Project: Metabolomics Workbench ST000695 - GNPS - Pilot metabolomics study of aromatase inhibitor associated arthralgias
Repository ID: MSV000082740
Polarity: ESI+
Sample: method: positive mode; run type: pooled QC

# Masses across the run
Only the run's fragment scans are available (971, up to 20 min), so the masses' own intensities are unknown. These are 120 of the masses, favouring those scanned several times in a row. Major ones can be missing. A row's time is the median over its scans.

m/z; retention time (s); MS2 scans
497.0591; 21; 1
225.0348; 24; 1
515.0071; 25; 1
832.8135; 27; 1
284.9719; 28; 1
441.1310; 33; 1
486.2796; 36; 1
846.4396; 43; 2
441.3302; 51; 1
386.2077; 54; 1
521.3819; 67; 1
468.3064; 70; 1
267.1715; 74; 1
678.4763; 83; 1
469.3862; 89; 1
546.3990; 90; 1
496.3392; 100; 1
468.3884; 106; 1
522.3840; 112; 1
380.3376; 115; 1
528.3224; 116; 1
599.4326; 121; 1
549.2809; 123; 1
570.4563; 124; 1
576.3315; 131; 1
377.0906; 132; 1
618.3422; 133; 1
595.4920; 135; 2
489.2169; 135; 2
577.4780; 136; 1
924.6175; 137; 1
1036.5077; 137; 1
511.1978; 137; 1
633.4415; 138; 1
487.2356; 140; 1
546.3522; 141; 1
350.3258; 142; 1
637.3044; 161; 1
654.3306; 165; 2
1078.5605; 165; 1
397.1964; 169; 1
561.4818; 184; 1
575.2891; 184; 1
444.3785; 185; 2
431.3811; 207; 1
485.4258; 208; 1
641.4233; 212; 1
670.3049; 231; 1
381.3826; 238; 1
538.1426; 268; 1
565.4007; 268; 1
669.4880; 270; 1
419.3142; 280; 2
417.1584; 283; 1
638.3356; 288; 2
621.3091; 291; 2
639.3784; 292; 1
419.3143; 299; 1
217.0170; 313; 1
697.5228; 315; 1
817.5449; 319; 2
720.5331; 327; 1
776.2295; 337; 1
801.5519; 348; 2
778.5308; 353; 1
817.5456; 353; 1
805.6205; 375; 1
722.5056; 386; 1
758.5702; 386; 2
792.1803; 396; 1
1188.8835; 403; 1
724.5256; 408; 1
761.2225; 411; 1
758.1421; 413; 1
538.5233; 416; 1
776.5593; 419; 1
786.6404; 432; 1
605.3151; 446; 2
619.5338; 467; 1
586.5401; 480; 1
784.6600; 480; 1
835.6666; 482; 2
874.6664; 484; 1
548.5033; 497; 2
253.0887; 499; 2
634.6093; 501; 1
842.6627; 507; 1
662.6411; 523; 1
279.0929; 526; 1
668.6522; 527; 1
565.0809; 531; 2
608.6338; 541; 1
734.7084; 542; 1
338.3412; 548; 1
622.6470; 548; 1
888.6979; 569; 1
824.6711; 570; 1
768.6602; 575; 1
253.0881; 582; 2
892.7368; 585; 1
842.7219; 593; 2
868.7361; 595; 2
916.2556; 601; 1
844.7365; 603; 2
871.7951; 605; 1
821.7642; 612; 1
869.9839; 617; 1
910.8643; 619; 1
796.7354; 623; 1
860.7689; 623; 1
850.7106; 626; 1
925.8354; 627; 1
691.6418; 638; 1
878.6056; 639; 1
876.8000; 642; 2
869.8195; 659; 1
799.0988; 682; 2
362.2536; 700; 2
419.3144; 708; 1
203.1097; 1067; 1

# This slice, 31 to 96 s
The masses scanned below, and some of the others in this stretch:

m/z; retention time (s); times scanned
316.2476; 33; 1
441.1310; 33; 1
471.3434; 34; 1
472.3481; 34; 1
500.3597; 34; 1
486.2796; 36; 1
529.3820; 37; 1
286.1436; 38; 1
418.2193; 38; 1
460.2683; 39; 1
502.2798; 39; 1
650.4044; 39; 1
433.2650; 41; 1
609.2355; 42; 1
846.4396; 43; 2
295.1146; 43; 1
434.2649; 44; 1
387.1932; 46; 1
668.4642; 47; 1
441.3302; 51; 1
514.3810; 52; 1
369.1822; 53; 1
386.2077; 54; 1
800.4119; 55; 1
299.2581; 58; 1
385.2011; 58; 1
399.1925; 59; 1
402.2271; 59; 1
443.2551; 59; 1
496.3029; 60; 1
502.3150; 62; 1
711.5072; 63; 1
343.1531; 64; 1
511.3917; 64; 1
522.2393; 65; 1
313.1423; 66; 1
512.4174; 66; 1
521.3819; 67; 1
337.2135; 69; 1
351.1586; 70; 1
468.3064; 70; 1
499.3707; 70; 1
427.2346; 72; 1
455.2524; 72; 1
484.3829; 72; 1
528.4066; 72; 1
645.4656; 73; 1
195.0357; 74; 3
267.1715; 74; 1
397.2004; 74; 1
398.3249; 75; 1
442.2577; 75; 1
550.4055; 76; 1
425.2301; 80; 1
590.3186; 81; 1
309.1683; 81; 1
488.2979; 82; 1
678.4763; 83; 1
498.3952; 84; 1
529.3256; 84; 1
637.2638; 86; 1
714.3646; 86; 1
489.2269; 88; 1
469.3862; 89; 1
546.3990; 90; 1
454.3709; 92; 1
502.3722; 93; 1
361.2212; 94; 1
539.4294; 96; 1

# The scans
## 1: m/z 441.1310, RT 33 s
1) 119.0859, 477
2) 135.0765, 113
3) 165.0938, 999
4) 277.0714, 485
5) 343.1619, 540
Low-mass fragments fit 119.0859 C9H11+. Candidate ion formulas, none certain: C19H25N2O8S+, score 0.17.

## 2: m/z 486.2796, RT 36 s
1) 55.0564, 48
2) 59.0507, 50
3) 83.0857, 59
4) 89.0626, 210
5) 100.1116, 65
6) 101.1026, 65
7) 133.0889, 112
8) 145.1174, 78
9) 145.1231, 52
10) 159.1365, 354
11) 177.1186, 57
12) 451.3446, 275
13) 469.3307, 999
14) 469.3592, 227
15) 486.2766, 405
Low-mass fragments fit 145.1231 C8H17O2+, 100.1116 C6H14N+, 83.0857 C6H11+.

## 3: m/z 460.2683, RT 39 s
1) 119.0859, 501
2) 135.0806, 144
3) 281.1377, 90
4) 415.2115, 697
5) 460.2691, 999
Best ion formula, uncertain: C26H38NO6+.
Assigned peaks:
- m/z 119.0859 C9H11+
- m/z 135.0806 C9H11O+
- m/z 281.1377 C15H21O5+
- m/z 415.2115 C24H31O6+ (loss of C2H7N)
- m/z 460.2691 C26H38NO6+ (precursor)

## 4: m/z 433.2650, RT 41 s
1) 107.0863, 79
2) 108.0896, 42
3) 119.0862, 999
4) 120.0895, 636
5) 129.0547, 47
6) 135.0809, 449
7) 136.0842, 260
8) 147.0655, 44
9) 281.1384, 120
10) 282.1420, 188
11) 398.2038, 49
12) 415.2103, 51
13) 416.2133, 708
Low-mass fragments fit 135.0809 C9H11O+, 119.0862 C9H11+, 107.0863 C8H11+.

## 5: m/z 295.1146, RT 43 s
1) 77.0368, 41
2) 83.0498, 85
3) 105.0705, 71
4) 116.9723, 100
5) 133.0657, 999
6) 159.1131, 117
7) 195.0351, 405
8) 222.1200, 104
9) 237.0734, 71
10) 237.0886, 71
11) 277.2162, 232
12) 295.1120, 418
Low-mass fragments fit 159.1131 C7H15N2O2+, 105.0705 C8H9+, 83.0498 C5H7O+.

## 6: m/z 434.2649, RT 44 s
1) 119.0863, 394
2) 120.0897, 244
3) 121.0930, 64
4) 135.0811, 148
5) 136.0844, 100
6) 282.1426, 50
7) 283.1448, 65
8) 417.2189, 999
Low-mass fragments fit 135.0811 C9H11O+, 119.0863 C9H11+.

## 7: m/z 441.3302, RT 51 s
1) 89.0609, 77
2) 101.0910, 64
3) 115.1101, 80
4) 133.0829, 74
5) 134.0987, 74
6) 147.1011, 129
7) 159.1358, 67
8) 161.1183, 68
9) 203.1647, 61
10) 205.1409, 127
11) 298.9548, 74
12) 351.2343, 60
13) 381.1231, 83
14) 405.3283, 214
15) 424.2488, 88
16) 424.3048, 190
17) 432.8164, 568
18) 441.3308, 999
Precursor loses NH3 to 424.3048. Low-mass fragments fit 161.1183 C8H17O3+.

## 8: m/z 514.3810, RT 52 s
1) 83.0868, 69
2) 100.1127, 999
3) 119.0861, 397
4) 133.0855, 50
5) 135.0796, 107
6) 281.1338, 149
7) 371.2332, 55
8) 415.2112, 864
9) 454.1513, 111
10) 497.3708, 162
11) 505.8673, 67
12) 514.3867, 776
Low-mass fragments fit 119.0861 C9H11+, 100.1127 C6H14N+.

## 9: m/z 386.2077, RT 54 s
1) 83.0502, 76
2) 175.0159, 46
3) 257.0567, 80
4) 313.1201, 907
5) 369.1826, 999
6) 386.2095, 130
Best ion formula, uncertain: C19H33NO5P+.
Assigned peaks:
- m/z 83.0502 C5H7O+
- m/z 175.0159 C6H8O4P+
- m/z 257.0567 C11H14O5P+
- m/z 313.1201 C15H22O5P+ (loss of C4H11N)
- m/z 369.1826 C19H30O5P+ (loss of NH3)
- m/z 386.2095 C19H33NO5P+ (precursor)

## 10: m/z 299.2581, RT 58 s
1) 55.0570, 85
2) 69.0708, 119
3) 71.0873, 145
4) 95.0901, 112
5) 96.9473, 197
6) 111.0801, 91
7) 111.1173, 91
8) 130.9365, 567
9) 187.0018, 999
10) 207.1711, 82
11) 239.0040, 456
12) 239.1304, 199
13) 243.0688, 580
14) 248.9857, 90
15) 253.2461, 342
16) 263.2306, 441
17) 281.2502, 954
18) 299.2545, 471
Best ion formula, uncertain: C18H35O3+. Much of the strong signal is not assigned to this ion.

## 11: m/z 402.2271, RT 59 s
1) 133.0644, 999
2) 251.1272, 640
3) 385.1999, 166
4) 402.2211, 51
Best ion formula, uncertain: C23H32NO5+.
Assigned peaks:
- m/z 133.0644 C9H9O+
- m/z 251.1272 C14H19O4+
- m/z 385.1999 C23H29O5+ (loss of NH3)

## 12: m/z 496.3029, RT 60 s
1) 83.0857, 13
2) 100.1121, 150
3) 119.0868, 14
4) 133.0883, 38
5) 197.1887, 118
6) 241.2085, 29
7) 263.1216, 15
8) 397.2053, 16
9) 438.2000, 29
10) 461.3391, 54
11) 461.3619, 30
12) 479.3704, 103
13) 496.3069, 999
Low-mass fragments fit 100.1121 C6H14N+, 83.0857 C6H11+.

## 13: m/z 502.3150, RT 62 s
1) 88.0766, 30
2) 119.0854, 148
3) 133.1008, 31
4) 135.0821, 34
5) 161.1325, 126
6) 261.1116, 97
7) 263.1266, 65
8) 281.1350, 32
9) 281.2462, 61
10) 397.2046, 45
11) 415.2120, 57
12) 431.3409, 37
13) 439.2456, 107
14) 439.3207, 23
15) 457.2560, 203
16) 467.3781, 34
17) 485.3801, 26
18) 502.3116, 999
Low-mass fragments fit 161.1325 C12H17+, 133.1008 C10H13+, 119.0854 C9H11+, 88.0766 C4H10NO+.

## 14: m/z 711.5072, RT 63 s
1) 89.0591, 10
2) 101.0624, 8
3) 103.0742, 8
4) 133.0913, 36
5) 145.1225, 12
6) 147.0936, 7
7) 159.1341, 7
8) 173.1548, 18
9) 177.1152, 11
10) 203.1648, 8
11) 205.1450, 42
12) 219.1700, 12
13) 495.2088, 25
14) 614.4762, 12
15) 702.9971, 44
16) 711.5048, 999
Low-mass fragments fit 173.1548 C10H21O2+, 89.0591 C4H9O2+. Often a marker: 89.0591 (polyethylene glycol unit); isomers are possible.

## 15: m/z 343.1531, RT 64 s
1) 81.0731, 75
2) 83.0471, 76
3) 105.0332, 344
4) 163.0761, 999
[M+H]+ of C20H22O5; a weak lead is Di(propylene glycol) dibenzoate, CC(COCC(C)OC(=O)c1ccccc1)OC(=O)c1ccccc1 or something close to it.
Assigned peaks:
- m/z 105.0332 C7H5O+
- m/z 163.0761 C10H11O2+
Structure candidates for C20H22O5 [M+H]+, most likely first:
- Di(propylene glycol) dibenzoate, CC(COCC(C)OC(=O)c1ccccc1)OC(=O)c1ccccc1, p=0.27
- 3-(3-benzoyloxypropoxy)propyl benzoate, O=C(OCCCOCCCOC(=O)c1ccccc1)c1ccccc1, p=0.17
- 2-(2-benzoyloxypropoxy)propyl benzoate, CC(COC(=O)c1ccccc1)OCC(C)OC(=O)c1ccccc1, p=0.07
- 2-(1-benzoyloxypropan-2-yloxy)propyl benzoate, CC(COC(=O)c1ccccc1)OC(C)COC(=O)c1ccccc1, p=0.05
- none of these, p=0.44

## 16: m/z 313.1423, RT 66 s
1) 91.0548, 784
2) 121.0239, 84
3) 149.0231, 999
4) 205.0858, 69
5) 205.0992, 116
Likely Benzyl butyl phthalate, CCCCOC(=O)c1ccccc1C(=O)OCc1ccccc1 or a close isomer (C19H20O4, [M+H]+). Likely class: Benzene and substituted derivatives.
Assigned peaks:
- m/z 91.0548 C7H7+
- m/z 149.0231 C8H5O3+
- m/z 205.0858 C12H13O3+
Structure candidates for C19H20O4 [M+H]+, most likely first:
- Benzyl butyl phthalate, CCCCOC(=O)c1ccccc1C(=O)OCc1ccccc1, p=0.47
- none of these, p=0.53

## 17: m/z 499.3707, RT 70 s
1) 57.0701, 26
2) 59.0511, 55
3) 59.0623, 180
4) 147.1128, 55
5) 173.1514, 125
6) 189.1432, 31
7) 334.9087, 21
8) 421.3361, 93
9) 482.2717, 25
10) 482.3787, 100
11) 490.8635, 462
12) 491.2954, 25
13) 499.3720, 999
Low-mass fragments fit 147.1128 C6H15N2O2+, 57.0701 C4H9+.

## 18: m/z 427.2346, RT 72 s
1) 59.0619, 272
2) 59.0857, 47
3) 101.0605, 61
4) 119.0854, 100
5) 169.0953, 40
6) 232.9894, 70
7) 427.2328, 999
Low-mass fragments fit 119.0854 C9H11+, 101.0605 C5H9O2+, 59.0857 C4H11+.

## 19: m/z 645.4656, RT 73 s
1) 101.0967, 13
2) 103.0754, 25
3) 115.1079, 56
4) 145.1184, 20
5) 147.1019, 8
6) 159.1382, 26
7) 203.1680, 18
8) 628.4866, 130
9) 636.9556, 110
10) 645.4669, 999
Low-mass fragments fit 147.1019 C7H15O3+, 101.0967 C6H13O+.

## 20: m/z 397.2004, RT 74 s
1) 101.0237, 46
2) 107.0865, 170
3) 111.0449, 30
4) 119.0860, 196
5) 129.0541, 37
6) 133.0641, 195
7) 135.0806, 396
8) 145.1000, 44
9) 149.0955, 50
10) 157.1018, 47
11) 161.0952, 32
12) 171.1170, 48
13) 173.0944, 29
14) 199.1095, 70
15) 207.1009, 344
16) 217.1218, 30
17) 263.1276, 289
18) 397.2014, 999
Best ion formula, uncertain: C24H29O5+.
Assigned peaks:
- m/z 101.0237 C4H5O3+
- m/z 107.0865 C8H11+
- m/z 111.0449 C6H7O2+
- m/z 119.0860 C9H11+
- m/z 129.0541 C6H9O3+
- m/z 133.0641 C9H9O+
- m/z 135.0806 C9H11O+
- m/z 149.0955 C10H13O+
- m/z 157.1018 C12H13+
- m/z 171.1170 C13H15+
- m/z 207.1009 C12H15O3+
- m/z 217.1218 C14H17O2+
- m/z 263.1276 C15H19O4+
- m/z 397.2014 C24H29O5+ (precursor)
Structure candidates for C24H30O6 [M+H-H2O]+, most likely first:
- Dimethyldibenzylidene sorbitol, Cc1ccc(C2OC3COC(c4ccc(C)c(C)c4)OC3C(C(O)CO)O2)cc1C, p=0.10
- Cc1cc(C)cc(C2OC3COC(c4cc(C)cc(C)c4)OC3C(C(O)CO)O2)c1, p=0.03
- none of these, p=0.87

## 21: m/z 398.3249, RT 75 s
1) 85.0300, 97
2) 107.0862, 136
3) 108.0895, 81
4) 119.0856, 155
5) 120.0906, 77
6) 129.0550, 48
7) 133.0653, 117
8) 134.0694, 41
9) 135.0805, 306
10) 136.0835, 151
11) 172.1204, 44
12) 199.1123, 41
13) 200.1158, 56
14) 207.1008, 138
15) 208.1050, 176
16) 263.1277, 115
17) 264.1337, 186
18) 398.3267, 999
Best ion formula, uncertain: C23H44NO4+.

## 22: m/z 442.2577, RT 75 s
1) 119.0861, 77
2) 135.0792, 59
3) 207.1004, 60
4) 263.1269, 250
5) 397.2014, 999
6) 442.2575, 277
Best ion formula, uncertain: C26H36NO5+.
Assigned peaks:
- m/z 119.0861 C9H11+
- m/z 263.1269 C15H19O4+
- m/z 397.2014 C24H29O5+ (loss of C2H7N)
- m/z 442.2575 C26H36NO5+ (precursor)

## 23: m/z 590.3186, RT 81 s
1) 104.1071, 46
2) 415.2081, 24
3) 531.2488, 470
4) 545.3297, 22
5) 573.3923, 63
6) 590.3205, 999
Likely the lipid LPC 22:6 (C30H50NO7P, [M+Na]+).
Assigned peaks:
- m/z 104.1071 C5H14NO+
- m/z 531.2488 C27H41NaO7P+ (loss of C3H9N)
- m/z 590.3205 C30H50NNaO7P+ (precursor)

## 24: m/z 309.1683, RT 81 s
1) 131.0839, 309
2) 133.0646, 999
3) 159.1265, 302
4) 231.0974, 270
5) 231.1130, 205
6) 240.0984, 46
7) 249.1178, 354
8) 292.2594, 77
Best ion formula, uncertain: C17H25O5+. A better scan would help confirm this.

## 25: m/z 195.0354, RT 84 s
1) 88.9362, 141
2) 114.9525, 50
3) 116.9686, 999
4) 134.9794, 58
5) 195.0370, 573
Likely inorganic or metal-containing ion.

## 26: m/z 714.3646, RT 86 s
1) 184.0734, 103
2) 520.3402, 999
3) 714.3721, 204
Candidate ion formulas, none certain: C42H52NO9+, score 0.09; C33H57NNaO14+, score 0.09.

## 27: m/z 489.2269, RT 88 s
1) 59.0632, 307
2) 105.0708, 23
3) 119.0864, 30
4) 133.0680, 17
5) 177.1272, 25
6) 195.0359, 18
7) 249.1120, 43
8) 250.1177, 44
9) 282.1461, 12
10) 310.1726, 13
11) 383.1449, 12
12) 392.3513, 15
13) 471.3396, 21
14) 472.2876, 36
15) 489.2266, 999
Low-mass fragments fit 119.0864 C9H11+, 105.0708 C8H9+.

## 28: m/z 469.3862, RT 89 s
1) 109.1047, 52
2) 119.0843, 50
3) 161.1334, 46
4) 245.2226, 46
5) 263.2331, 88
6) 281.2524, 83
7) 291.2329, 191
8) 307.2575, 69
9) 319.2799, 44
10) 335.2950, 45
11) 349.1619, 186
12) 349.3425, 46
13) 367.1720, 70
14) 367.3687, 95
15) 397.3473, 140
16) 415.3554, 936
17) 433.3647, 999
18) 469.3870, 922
Precursor loses 2 H2O to 433.3647, 3 H2O to 415.3554.

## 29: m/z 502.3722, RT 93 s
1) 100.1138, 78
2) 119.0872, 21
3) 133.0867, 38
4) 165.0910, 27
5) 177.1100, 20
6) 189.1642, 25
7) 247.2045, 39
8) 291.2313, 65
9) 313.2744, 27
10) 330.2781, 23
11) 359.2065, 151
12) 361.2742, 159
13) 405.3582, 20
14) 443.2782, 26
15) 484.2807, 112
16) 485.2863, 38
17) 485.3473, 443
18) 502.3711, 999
Precursor loses NH3 to 485.3473. Low-mass fragments fit 133.0867 C6H13O3+.

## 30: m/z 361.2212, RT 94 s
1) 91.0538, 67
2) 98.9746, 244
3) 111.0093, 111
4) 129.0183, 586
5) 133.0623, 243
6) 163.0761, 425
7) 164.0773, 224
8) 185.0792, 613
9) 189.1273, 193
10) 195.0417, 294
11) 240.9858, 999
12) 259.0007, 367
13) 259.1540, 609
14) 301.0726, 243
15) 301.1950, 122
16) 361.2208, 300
Composition C18H33O7+; not identified further.

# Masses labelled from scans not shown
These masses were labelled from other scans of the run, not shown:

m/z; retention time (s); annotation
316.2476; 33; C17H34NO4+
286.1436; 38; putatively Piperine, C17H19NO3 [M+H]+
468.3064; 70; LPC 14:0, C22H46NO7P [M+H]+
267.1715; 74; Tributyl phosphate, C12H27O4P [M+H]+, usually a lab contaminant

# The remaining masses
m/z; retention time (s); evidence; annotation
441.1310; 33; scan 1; unassigned
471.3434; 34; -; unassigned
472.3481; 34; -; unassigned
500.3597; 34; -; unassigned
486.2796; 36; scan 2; unassigned
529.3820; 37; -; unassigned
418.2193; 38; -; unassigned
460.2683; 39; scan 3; tentatively C26H38NO6+
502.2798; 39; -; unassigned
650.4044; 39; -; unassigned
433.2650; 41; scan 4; unassigned
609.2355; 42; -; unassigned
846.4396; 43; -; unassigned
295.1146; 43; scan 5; unassigned
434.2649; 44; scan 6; unassigned
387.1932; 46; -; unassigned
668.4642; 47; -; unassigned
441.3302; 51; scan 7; unassigned
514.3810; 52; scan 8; unassigned
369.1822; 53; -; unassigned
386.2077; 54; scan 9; tentatively C19H33NO5P+
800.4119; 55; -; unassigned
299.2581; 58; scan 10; tentatively C18H35O3+ (the spectrum may be mixed)
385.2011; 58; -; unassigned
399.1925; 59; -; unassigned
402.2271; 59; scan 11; tentatively C23H32NO5+
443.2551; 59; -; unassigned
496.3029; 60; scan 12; unassigned
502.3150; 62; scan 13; unassigned
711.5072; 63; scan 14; unassigned
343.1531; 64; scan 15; tentatively Di(propylene glycol) dibenzoate or an isomer, C20H22O5 [M+H]+, usually a lab contaminant
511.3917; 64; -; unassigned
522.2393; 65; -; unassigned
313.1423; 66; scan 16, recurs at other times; likely Benzyl butyl phthalate or an isomer, C19H20O4 [M+H]+, usually a lab contaminant (perhaps background, or a peak's tail)
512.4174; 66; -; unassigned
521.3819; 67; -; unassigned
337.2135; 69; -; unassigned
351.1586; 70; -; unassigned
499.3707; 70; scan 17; unassigned
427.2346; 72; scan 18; unassigned
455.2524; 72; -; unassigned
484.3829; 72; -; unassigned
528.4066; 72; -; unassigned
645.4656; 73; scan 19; unassigned
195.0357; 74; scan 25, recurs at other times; probably an inorganic or metal-containing ion (perhaps background, or a peak's tail)
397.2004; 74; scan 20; tentatively C24H29O5+
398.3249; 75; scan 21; tentatively C23H44NO4+
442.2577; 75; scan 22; tentatively C26H36NO5+
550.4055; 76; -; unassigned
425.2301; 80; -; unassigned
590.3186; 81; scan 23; likely LPC 22:6, C30H50NO7P [M+Na]+
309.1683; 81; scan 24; tentatively C17H25O5+
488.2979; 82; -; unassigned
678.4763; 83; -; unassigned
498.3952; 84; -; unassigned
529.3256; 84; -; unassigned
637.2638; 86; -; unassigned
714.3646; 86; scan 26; unassigned
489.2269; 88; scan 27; unassigned
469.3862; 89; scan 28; unassigned
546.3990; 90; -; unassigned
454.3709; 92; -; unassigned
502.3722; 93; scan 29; unassigned
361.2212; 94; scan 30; probably C18H33O7+
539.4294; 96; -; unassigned